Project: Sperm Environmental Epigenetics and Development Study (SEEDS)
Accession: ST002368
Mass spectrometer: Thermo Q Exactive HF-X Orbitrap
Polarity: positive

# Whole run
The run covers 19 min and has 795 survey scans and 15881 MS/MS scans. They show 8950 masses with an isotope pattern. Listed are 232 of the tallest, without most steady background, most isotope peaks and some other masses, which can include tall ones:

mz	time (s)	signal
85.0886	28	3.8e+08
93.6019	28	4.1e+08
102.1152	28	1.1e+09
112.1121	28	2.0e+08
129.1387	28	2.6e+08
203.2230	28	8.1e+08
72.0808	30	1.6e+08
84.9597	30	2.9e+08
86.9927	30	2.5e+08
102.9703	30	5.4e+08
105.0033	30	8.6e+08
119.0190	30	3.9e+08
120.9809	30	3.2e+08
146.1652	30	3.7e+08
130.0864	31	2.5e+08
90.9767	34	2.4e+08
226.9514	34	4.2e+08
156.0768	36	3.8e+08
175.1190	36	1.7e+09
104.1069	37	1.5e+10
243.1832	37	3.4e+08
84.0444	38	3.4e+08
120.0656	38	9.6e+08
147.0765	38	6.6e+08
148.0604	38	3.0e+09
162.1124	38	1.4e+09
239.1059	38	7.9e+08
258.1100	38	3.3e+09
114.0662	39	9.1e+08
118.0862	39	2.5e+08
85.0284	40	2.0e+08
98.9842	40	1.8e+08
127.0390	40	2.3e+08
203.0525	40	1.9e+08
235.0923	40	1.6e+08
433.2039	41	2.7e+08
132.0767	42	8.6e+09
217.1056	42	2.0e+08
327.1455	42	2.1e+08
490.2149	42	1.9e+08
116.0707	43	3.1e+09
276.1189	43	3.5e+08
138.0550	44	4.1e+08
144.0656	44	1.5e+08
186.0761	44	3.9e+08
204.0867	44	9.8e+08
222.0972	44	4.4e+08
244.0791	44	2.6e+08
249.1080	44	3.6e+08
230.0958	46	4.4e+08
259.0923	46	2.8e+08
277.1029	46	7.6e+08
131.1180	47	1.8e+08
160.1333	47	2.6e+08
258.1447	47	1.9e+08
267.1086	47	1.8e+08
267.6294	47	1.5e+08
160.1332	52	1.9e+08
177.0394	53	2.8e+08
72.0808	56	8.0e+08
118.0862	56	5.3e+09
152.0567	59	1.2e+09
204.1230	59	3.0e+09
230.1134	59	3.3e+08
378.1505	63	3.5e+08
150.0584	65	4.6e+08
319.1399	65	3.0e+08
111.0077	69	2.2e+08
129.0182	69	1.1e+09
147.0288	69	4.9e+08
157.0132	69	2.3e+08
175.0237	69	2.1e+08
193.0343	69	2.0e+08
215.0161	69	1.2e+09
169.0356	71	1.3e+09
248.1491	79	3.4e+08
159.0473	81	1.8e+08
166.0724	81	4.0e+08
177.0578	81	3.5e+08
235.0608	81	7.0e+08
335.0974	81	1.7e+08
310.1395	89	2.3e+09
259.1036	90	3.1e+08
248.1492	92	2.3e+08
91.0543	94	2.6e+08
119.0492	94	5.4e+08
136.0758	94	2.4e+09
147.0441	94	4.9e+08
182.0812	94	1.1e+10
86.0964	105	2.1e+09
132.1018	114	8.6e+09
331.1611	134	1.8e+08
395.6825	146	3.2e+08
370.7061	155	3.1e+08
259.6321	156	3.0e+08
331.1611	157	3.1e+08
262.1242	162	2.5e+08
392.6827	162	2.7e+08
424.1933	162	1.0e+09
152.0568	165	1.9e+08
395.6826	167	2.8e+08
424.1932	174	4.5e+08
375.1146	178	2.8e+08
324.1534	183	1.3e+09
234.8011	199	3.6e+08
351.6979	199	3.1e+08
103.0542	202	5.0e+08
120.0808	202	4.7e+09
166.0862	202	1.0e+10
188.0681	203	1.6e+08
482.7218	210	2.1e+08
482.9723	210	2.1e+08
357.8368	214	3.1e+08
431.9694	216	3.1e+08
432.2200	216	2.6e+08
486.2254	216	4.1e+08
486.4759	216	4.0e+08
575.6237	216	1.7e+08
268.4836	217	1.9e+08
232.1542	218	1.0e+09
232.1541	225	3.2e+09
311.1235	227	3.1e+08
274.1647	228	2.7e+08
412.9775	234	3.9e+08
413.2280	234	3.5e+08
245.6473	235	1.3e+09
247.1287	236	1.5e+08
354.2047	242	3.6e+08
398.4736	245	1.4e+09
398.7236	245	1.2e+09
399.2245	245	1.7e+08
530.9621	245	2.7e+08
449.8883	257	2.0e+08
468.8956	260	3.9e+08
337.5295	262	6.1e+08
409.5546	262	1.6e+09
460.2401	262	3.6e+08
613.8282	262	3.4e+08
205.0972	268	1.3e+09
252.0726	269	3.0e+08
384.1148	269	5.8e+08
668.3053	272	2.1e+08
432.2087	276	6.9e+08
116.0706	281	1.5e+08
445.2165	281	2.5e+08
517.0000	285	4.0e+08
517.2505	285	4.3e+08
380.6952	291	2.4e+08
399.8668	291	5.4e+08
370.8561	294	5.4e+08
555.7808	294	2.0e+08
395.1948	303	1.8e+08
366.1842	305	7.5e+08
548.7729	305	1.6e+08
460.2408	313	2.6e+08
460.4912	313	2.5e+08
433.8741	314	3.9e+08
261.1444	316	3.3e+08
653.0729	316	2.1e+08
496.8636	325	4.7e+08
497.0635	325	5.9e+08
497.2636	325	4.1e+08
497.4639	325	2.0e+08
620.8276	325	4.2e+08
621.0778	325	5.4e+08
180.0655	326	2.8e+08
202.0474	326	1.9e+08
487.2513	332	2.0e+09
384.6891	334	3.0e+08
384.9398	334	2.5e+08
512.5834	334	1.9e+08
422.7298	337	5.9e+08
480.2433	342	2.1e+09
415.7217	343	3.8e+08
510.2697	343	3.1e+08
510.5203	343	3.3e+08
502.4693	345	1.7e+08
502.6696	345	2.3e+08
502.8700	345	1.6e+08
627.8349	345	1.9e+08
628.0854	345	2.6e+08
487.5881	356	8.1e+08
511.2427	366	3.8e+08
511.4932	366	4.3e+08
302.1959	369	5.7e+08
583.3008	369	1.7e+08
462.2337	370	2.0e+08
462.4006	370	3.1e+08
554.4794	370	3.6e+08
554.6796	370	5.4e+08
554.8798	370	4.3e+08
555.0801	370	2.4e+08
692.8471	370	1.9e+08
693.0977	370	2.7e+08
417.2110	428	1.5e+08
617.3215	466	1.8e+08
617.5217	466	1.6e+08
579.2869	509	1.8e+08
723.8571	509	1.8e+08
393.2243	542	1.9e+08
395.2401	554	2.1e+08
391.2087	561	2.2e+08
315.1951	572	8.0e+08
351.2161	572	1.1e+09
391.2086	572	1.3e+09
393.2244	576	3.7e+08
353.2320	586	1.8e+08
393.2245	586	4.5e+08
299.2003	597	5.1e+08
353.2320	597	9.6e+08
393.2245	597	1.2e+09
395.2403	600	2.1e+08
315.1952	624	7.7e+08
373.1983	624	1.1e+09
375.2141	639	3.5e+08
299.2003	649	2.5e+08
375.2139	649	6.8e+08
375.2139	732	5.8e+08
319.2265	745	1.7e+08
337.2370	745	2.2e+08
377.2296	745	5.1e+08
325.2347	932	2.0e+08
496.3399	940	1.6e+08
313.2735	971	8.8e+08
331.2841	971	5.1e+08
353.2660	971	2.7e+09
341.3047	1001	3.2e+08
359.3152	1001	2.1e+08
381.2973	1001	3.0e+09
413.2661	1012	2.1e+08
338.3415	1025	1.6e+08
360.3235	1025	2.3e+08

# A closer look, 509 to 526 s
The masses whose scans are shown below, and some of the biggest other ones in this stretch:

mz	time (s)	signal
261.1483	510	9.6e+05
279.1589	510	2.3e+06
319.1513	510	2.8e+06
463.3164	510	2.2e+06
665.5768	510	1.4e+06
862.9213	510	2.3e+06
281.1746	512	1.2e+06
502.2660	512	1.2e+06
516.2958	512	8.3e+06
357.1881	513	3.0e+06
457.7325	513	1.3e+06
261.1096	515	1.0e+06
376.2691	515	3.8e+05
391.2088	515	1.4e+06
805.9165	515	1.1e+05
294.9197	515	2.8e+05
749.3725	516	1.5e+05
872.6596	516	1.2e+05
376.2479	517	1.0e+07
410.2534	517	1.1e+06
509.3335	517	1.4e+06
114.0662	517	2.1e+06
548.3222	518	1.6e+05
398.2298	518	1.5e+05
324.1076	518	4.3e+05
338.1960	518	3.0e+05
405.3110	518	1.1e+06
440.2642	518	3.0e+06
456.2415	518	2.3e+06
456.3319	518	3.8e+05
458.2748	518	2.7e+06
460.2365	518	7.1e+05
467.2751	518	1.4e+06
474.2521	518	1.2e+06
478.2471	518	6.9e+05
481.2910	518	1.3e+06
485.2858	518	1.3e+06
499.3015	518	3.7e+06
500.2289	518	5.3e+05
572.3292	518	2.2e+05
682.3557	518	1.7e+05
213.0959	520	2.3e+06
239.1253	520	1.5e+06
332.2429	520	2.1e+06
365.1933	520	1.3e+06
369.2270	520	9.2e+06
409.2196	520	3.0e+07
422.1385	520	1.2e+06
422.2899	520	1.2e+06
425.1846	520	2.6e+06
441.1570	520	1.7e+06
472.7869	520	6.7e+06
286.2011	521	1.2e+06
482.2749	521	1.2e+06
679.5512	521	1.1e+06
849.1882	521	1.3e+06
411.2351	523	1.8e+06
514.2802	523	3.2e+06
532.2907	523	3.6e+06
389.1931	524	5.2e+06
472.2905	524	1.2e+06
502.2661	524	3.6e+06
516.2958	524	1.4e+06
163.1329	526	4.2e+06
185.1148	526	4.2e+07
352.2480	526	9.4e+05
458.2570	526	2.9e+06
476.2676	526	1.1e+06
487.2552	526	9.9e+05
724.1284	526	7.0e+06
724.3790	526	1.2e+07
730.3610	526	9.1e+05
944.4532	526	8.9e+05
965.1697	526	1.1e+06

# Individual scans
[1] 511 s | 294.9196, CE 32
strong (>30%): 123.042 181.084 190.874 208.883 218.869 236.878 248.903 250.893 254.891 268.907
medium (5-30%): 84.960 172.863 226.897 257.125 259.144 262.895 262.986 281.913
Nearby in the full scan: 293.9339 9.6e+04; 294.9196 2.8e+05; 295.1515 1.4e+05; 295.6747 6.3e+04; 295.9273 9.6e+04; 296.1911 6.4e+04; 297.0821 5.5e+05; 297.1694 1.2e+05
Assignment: Likely inorganic or metal-containing ion.

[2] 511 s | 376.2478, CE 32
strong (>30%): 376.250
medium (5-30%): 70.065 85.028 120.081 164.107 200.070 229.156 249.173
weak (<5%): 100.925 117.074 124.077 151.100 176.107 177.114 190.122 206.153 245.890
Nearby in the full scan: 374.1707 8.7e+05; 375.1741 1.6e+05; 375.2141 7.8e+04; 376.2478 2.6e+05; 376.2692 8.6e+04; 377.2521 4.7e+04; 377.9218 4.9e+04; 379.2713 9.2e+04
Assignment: Tentative composition C22H34NO4+.
Assigned peaks:
- 376.250: C22H34NO4+ (precursor)
- 249.173: C15H23NO2+•
- 206.153: C13H20NO+
- 200.070: C12H10NO2+
- 190.122: C12H16NO+
- 176.107: C11H14NO+
- 164.107: C10H14NO+
- 151.100: C9H13NO+•
- 124.077: C7H10NO+
- 120.081: C8H10N+
- 85.028: C4H5O2+
- 70.065: C4H8N+

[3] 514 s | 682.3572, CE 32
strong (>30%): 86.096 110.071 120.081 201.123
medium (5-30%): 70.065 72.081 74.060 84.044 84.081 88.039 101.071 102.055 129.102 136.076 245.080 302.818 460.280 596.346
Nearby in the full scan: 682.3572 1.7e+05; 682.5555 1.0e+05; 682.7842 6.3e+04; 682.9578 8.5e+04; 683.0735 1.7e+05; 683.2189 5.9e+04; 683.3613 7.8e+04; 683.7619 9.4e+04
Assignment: Fragments with one fitting formula: 136.076 C8H10NO+, 129.102 C6H13N2O+, 120.081 C8H10N+, 110.071 C5H8N3+, 102.055 C4H8NO2+, 101.071 C4H9N2O+, 88.039 C3H6NO2+, 86.096 C5H12N+, 84.081 C5H10N+, 84.044 C4H6NO+, 74.060 C3H8NO+, 72.081 C4H10N+, 70.065 C4H8N+. Possible markers: 136.076 (tyrosine immonium), 120.081 (phenylalanine immonium), 110.071 (histidine immonium). No formula scored well. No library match. The spectrum may be mixed.

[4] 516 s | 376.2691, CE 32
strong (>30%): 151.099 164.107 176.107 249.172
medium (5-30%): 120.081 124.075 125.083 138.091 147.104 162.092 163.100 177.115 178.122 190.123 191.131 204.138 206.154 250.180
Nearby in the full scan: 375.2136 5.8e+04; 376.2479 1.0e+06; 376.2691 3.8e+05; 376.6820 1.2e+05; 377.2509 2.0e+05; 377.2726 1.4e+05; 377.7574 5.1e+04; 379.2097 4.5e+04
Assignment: Formula candidates: C19H38NO6+, score 0.62. Under C19H38NO6+: assigned ions: 206.154 C13H20NO+, 204.138 C13H18NO+, 190.123 C12H16NO+, 178.122 C11H16NO+, 176.107 C11H14NO+, 164.107 C10H14NO+, 162.092 C10H12NO+. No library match. The spectrum may be mixed.

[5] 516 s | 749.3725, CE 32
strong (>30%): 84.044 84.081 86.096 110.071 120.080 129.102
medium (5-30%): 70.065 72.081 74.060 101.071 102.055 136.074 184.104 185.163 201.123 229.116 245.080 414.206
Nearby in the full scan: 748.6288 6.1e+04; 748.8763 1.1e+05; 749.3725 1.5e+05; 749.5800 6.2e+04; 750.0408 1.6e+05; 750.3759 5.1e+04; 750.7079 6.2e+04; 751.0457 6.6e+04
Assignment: Fragments with one fitting formula: 129.102 C6H13N2O+, 120.080 C8H10N+, 110.071 C5H8N3+, 102.055 C4H8NO2+, 101.071 C4H9N2O+, 86.096 C5H12N+, 84.081 C5H10N+, 84.044 C4H6NO+, 74.060 C3H8NO+, 72.081 C4H10N+, 70.065 C4H8N+. Possible markers: 120.080 (phenylalanine immonium), 110.071 (histidine immonium), 86.096 (leucine or isoleucine immonium). Formula candidates: C36H49N10O8+, score 0.09. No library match. The spectrum may be mixed.

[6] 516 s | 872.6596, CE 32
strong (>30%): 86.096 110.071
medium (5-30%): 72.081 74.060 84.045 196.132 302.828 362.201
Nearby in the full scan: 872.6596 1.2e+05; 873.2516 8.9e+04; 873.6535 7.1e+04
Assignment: Fragments with one fitting formula: 110.071 C5H8N3+, 86.096 C5H12N+, 84.045 C4H6NO+, 74.060 C3H8NO+, 72.081 C4H10N+. Possible markers: 110.071 (histidine immonium), 86.096 (leucine or isoleucine immonium), 84.045 (glutamate or glutamine fragment). No formula scored well. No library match.

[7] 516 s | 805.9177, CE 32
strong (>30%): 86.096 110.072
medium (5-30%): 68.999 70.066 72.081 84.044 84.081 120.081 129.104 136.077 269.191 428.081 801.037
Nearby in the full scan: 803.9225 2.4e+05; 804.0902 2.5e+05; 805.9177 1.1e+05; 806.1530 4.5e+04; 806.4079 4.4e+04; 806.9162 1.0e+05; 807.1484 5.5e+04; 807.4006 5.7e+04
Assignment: Fragments with one fitting formula: 110.072 C5H8N3+, 86.096 C5H12N+, 84.081 C5H10N+, 84.044 C4H6NO+, 72.081 C4H10N+, 70.066 C4H8N+. Possible markers: 110.072 (histidine immonium), 86.096 (leucine or isoleucine immonium), 84.081 (lysine or pipecolate immonium). No formula scored well. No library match.

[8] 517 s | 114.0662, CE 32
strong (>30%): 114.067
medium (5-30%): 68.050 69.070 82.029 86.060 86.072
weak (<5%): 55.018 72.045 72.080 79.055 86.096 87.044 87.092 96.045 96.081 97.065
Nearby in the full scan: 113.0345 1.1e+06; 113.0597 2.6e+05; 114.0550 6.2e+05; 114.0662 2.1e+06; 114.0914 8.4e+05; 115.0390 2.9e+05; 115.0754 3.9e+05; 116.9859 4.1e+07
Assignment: Ion formula C4H8N3O+; adduct and structure open.

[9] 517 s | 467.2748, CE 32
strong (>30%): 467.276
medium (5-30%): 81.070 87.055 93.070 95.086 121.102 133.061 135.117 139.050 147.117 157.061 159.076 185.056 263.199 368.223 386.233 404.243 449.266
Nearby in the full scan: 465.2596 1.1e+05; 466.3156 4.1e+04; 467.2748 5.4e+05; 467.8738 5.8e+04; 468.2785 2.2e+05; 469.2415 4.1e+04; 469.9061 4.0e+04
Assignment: Tentative composition C24H39N2O7+.
Assigned peaks:
- 467.276: C24H39N2O7+ (precursor)
- 449.266: C24H37N2O6+ loss of H2O
- 404.243: C23H34NO5+ loss of CH5NO2
- 386.233: C23H32NO4+
- 368.223: C23H30NO3+
- 185.056: C7H9N2O4+
- 159.076: C6H11N2O3+
- 157.061: C6H9N2O3+
- 147.117: C11H15+
- 139.050: C6H7N2O2+
- 135.117: C10H15+
- 133.061: C4H9N2O3+
- 121.102: C9H13+
- 95.086: C7H11+
- 93.070: C7H9+
- 87.055: C3H7N2O+
- 81.070: C6H9+

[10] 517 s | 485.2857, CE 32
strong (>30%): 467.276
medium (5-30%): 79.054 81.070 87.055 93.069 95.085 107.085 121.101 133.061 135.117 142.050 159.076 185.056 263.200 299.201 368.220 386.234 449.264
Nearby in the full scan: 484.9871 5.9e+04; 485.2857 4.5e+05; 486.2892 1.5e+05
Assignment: Tentative composition C24H41N2O8+.
Assigned peaks:
- 467.276: C24H39N2O7+ loss of H2O
- 449.264: C24H37N2O6+ loss of 2 H2O
- 386.234: C23H32NO4+
- 263.200: C17H27O2+
- 185.056: C7H9N2O4+
- 159.076: C6H11N2O3+
- 142.050: C6H8NO3+
- 135.117: C10H15+
- 133.061: C4H9N2O3+
- 121.101: C9H13+
- 107.085: C8H11+
- 95.085: C7H11+
- 93.069: C7H9+
- 87.055: C3H7N2O+
- 81.070: C6H9+
- 79.054: C6H7+

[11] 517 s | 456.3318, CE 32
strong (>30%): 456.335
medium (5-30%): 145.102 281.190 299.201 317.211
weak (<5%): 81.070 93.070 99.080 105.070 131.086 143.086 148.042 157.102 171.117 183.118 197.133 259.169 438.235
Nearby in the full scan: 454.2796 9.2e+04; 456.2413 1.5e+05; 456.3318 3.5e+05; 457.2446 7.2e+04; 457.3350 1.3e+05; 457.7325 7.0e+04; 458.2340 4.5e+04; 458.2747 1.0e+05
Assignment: Fragments with one fitting formula: 171.117 C13H15+, 157.102 C12H13+, 143.086 C11H11+, 131.086 C10H11+, 105.070 C8H9+, 99.080 C6H11O+, 93.070 C7H9+, 81.070 C6H9+. No formula scored well. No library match.

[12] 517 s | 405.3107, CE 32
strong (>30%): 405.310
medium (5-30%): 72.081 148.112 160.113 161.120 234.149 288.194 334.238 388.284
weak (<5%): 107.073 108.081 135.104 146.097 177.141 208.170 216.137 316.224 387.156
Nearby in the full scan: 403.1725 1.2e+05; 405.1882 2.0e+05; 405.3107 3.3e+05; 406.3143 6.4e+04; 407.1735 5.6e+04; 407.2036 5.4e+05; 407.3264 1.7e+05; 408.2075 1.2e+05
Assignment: Ion formula C24H41N2O3+; adduct and structure open.
Assigned peaks:
- 405.310: C24H41N2O3+ (precursor)
- 388.284: C24H38NO3+ loss of NH3
- 334.238: C20H32NO3+ loss of C4H9N
- 234.149: C14H20NO2+
- 216.137: C14H18NO+
- 208.170: C13H22NO+
- 161.120: C11H15N+•
- 160.113: C11H14N+
- 148.112: C10H14N+
- 146.097: C10H12N+
- 108.081: C7H10N+
- 107.073: C7H9N+•
- 72.081: C4H10N+

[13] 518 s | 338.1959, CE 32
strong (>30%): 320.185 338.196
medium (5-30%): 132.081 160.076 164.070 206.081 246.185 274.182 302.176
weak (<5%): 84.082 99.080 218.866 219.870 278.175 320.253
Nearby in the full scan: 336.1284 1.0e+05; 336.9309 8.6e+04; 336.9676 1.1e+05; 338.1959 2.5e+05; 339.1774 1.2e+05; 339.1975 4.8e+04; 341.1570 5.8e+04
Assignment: Likely formula C18H27NO5 ([M+H]+, ion C18H28NO5+).
Assigned peaks:
- 338.196: C18H28NO5+ (precursor)
- 320.185: C18H26NO4+ loss of H2O
- 302.176: C18H24NO3+ loss of 2 H2O
- 278.175: C16H24NO3+ loss of C2H4O2
- 246.185: C16H24NO+ loss of C2H4O4
- 206.081: C11H12NO3+
- 164.070: C9H10NO2+
- 160.076: C10H10NO+
- 132.081: C9H10N+
- 99.080: C6H11O+

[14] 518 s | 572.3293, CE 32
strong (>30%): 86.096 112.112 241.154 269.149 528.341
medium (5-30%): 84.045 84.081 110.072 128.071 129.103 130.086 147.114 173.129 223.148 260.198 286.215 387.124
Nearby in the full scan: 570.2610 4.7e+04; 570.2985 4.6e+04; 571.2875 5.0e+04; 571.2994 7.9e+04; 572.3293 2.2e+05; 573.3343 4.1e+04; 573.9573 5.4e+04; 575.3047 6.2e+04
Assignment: Mass differences fit CO2 to 528.341. Fragments with one fitting formula: 173.129 C8H17N2O2+, 130.086 C6H12NO2+, 129.103 C6H13N2O+, 128.071 C6H10NO2+, 112.112 C7H14N+, 86.096 C5H12N+, 84.081 C5H10N+. Possible markers: 86.096 (leucine or isoleucine immonium). Formula candidates: C26H46N5O9+, score 0.28. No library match.

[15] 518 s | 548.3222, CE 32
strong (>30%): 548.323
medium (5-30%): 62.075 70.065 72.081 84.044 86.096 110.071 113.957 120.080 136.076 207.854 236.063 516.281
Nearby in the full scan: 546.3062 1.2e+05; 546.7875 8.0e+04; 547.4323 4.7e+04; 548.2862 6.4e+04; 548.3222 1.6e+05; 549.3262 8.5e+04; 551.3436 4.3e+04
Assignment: Tentative composition C30H46NO8+. This scan alone may not settle the call.

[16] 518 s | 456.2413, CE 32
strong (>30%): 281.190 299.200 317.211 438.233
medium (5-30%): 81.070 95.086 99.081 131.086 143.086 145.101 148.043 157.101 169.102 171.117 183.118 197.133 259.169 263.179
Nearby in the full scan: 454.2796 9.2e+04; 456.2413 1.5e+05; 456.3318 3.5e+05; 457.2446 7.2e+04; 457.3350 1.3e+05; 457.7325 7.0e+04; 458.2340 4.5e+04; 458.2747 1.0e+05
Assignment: Ion formula C23H38NO6S+; adduct and structure open.
Assigned peaks:
- 317.211: C20H29O3+
- 299.200: C20H27O2+
- 281.190: C20H25O+
- 263.179: C20H23+
- 259.169: C17H23O2+
- 197.133: C15H17+
- 183.118: C14H15+
- 171.117: C13H15+
- 169.102: C13H13+
- 157.101: C12H13+
- 148.043: C5H10NO2S+
- 145.101: C11H13+
- 143.086: C11H11+
- 131.086: C10H11+
- 99.081: C6H11O+
- 95.086: C7H11+
- 81.070: C6H9+

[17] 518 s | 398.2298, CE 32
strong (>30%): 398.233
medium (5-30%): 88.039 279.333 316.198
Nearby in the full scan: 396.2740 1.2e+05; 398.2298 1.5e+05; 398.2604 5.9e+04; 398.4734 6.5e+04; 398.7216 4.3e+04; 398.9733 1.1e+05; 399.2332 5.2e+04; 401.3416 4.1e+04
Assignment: Ion formula C22H33NNaO4+; adduct and structure open. This ion alone may not settle the call. The spectrum may be mixed.

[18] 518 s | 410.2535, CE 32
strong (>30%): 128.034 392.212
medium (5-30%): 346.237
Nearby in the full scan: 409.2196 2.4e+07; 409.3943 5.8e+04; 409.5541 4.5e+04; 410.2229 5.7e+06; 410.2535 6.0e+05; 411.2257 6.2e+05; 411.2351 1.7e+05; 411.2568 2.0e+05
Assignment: Ion formula C22H36NO6+; adduct and structure open. This scan alone may not settle the call. The spectrum may be mixed.

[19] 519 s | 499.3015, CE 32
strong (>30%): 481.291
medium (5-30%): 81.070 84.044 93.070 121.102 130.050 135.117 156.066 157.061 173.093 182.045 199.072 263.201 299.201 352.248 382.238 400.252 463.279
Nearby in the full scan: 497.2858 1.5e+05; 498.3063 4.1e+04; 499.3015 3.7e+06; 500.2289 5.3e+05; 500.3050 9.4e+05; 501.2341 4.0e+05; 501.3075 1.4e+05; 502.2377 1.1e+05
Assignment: Likely formula C25H42N2O8 ([M+H]+, ion C25H43N2O8+).
Assigned peaks:
- 481.291: C25H41N2O7+ loss of H2O
- 382.238: C24H32NO3+
- 352.248: C20H34NO4+
- 263.201: C17H27O2+
- 199.072: C8H11N2O4+
- 182.045: C8H8NO4+
- 173.093: C7H13N2O3+
- 157.061: C6H9N2O3+
- 156.066: C7H10NO3+
- 135.117: C10H15+
- 130.050: C5H8NO3+
- 121.102: C9H13+
- 93.070: C7H9+
- 84.044: C4H6NO+
- 81.070: C6H9+

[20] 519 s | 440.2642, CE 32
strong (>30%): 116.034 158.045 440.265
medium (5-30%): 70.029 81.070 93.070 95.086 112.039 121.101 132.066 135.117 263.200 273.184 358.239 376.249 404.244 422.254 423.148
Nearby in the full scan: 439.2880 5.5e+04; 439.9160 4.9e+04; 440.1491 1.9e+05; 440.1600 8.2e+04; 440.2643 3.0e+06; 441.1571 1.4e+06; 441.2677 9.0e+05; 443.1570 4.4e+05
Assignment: Tentative composition C23H38NO7+.
Assigned peaks:
- 440.265: C23H38NO7+ (precursor)
- 422.254: C23H36NO6+ loss of H2O
- 404.244: C23H34NO5+ loss of 2 H2O
- 376.249: C22H34NO4+ loss of CH2O2 + H2O
- 358.239: C22H32NO3+
- 263.200: C17H27O2+
- 158.045: C6H8NO4+
- 135.117: C10H15+
- 132.066: C5H10NO3+
- 121.101: C9H13+
- 116.034: C4H6NO3+
- 112.039: C5H6NO2+
- 95.086: C7H11+
- 93.070: C7H9+
- 81.070: C6H9+
- 70.029: C3H4NO+

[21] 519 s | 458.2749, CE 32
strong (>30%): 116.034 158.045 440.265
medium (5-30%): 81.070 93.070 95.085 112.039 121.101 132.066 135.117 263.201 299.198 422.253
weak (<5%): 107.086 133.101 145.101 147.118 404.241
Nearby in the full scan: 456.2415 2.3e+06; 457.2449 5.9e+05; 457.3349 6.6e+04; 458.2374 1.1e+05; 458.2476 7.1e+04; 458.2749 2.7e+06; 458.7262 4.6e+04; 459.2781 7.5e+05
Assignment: Tentative composition C23H40NO8+.
Assigned peaks:
- 440.265: C23H38NO7+ loss of H2O
- 422.253: C23H36NO6+ loss of 2 H2O
- 263.201: C17H27O2+
- 158.045: C6H8NO4+
- 145.101: C11H13+
- 135.117: C10H15+
- 133.101: C10H13+
- 132.066: C5H10NO3+
- 121.101: C9H13+
- 116.034: C4H6NO3+
- 112.039: C5H6NO2+
- 107.086: C8H11+
- 95.085: C7H11+
- 93.070: C7H9+
- 81.070: C6H9+

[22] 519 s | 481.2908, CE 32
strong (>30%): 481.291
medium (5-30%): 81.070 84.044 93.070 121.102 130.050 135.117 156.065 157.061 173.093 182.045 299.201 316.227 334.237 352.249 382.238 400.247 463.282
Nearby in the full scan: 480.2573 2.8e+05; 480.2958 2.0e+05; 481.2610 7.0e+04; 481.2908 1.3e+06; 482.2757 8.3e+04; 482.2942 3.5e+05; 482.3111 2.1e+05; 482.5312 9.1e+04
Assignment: Comes out with scan 19, and the two masses fit one molecule, C25H42N2O8, as [M+H]+ there and [M+H-H2O]+ here. So this ion is probably C25H41N2O7+.
Assigned peaks:
- 481.291: C25H41N2O7+ (precursor)
- 463.282: C25H39N2O6+ loss of H2O
- 400.247: C24H34NO4+
- 382.238: C24H32NO3+
- 352.249: C20H34NO4+
- 316.227: C20H30NO2+
- 299.201: C20H27O2+
- 182.045: C8H8NO4+
- 173.093: C7H13N2O3+
- 157.061: C6H9N2O3+
- 156.065: C7H10NO3+
- 135.117: C10H15+
- 130.050: C5H8NO3+
- 121.102: C9H13+
- 93.070: C7H9+
- 84.044: C4H6NO+
- 81.070: C6H9+

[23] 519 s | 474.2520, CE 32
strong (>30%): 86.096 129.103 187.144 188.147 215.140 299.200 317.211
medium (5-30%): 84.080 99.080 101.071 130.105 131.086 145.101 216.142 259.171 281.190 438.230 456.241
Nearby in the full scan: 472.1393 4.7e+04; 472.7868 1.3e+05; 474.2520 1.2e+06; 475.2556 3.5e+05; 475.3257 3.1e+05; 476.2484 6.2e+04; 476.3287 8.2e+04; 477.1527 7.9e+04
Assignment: Likely formula C23H39NO7S ([M+H]+, ion C23H40NO7S+). This scan alone may not settle the call.
Assigned peaks:
- 456.241: C23H38NO6S+ loss of H2O
- 438.230: C23H36NO5S+ loss of 2 H2O
- 317.211: C20H29O3+
- 299.200: C20H27O2+
- 281.190: C20H25O+
- 145.101: C11H13+
- 131.086: C10H11+
- 99.080: C6H11O+
- 86.096: C5H12N+
- 84.080: C5H10N+

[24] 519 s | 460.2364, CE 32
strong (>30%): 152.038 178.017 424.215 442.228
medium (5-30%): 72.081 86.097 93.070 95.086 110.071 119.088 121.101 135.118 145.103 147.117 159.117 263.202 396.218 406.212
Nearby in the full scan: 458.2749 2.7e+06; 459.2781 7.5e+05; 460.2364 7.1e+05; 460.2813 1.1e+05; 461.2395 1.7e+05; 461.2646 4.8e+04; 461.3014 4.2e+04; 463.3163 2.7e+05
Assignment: Mass differences fit 2 H2O to 424.215. Fragments with one fitting formula: 159.117 C12H15+, 147.117 C11H15+, 121.101 C9H13+, 110.071 C5H8N3+, 95.086 C7H11+, 93.070 C7H9+, 86.097 C5H12N+, 72.081 C4H10N+. No formula scored well. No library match.

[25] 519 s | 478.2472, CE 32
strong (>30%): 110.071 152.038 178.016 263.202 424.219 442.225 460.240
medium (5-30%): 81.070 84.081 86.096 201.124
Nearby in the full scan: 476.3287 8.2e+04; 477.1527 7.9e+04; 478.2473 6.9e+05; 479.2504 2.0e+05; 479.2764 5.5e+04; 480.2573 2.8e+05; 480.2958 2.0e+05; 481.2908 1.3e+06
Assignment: Mass differences fit 2 H2O to 442.225. Fragments with one fitting formula: 110.071 C5H8N3+, 86.096 C5H12N+, 84.081 C5H10N+, 81.070 C6H9+. Possible markers: 110.071 (histidine immonium), 86.096 (leucine or isoleucine immonium), 84.081 (lysine or pipecolate immonium). No formula scored well. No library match.

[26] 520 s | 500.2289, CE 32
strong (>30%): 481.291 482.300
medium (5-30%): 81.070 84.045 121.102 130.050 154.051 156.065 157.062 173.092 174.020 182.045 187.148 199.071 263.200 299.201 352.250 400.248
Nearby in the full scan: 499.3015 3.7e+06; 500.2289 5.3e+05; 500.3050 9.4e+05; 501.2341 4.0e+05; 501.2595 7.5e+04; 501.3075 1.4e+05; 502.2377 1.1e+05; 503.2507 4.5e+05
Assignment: Fragments with one fitting formula: 173.092 C7H13N2O3+, 156.065 C7H10NO3+, 154.051 C7H8NO3+, 130.050 C5H8NO3+, 121.102 C9H13+, 84.045 C4H6NO+, 81.070 C6H9+. Possible markers: 84.045 (glutamate or glutamine fragment). No formula scored well. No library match. The spectrum may be mixed.

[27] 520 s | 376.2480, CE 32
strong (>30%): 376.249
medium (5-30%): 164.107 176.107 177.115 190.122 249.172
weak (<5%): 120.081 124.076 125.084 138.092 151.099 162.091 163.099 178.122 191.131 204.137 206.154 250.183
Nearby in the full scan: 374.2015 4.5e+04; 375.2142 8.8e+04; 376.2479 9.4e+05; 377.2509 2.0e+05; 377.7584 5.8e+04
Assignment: Ion formula C22H34NO4+; adduct and structure open.
Assigned peaks:
- 376.249: C22H34NO4+ (precursor)
- 249.172: C15H23NO2+•
- 206.154: C13H20NO+
- 191.131: C12H17NO+•
- 190.122: C12H16NO+
- 178.122: C11H16NO+
- 176.107: C11H14NO+
- 164.107: C10H14NO+
- 163.099: C10H13NO+•
- 162.091: C10H12NO+
- 151.099: C9H13NO+•
- 138.092: C8H12NO+
- 124.076: C7H10NO+
- 120.081: C8H10N+

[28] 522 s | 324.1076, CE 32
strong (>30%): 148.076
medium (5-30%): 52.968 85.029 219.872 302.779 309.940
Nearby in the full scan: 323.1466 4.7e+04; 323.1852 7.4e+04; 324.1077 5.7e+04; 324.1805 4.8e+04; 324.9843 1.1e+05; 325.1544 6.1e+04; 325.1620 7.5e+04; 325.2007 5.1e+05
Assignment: Tentative composition C15H18NO7+.
Assigned peaks:
- 148.076: C9H10NO+
- 85.029: C4H5O2+

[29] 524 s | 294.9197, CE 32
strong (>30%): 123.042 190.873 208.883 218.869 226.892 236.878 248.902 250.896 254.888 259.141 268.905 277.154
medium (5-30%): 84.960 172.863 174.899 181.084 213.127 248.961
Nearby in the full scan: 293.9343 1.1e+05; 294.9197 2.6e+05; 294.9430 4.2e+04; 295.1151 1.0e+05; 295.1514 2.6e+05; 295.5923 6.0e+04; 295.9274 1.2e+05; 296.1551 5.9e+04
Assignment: Likely inorganic or metal-containing ion. The spectrum may be mixed.

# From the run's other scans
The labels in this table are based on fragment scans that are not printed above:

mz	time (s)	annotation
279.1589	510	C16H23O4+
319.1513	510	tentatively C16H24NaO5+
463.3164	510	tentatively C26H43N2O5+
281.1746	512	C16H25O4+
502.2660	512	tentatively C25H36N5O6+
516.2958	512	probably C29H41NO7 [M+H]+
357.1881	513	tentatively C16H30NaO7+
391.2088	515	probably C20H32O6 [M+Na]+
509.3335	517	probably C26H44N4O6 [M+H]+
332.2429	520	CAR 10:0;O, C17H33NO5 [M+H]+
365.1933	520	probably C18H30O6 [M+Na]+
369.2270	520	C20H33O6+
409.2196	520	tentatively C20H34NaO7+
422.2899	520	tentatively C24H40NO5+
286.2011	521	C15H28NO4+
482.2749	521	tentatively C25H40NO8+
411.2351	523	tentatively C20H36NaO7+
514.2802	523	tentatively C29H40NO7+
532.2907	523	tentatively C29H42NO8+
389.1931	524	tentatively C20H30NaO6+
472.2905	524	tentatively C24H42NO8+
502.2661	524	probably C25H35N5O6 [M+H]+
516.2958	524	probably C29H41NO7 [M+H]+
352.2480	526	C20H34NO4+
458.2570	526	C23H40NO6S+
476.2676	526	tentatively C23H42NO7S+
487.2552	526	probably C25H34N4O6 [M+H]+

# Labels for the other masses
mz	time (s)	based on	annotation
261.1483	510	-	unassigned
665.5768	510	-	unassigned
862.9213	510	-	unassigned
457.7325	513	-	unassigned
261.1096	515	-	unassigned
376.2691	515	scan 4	unassigned
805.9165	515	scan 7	unassigned
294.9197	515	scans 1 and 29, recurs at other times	probably an inorganic or metal-containing ion (perhaps background, or a peak's tail)
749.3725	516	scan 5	unassigned
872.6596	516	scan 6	unassigned
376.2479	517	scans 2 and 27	tentatively C22H34NO4+
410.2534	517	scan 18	probably C22H36NO6+ (the spectrum may be mixed)
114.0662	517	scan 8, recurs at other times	probably C4H8N3O+ (perhaps background, or a peak's tail)
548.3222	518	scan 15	tentatively C30H46NO8+
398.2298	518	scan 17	probably C22H33NNaO4+ (the spectrum may be mixed)
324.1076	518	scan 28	tentatively C15H18NO7+
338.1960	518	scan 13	probably C18H27NO5 [M+H]+
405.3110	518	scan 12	C24H41N2O3+
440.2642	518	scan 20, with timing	C23H38NO7+, probably an in-source fragment of the molecule that gives 458.2748 (tentatively C23H40NO8+)
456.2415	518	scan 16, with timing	probably [M+H-H2O]+ of the molecule that gives 474.2521 (C23H39NO7S)
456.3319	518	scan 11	unassigned
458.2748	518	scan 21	tentatively C23H40NO8+
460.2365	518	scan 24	unassigned
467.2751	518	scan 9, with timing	C24H39N2O7+, probably an in-source fragment of the molecule that gives 485.2858 (tentatively C24H41N2O8+)
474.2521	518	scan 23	probably C23H39NO7S [M+H]+
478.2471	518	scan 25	unassigned
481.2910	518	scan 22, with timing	probably [M+H-H2O]+ of the molecule that gives 499.3015 (C25H42N2O8)
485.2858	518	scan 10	tentatively C24H41N2O8+
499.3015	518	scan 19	probably C25H42N2O8 [M+H]+
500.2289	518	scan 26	unassigned
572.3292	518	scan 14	unassigned
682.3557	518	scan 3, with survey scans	probably an isotope peak of 679.3513
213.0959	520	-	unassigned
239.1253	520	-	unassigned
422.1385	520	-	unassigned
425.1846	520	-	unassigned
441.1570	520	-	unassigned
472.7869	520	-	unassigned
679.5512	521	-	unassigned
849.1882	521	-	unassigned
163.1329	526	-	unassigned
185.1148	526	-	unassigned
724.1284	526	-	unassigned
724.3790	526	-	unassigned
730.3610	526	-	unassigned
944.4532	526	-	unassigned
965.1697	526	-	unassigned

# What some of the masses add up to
- At 518 s, 2 masses probably come from one molecule, C25H42N2O8: 499.3015 [M+H]+ and 481.2910 [M+H-H2O]+.
- At 518 s, 2 masses probably come from one molecule, C23H39NO7S: 474.2521 [M+H]+ and 456.2415 [M+H-H2O]+.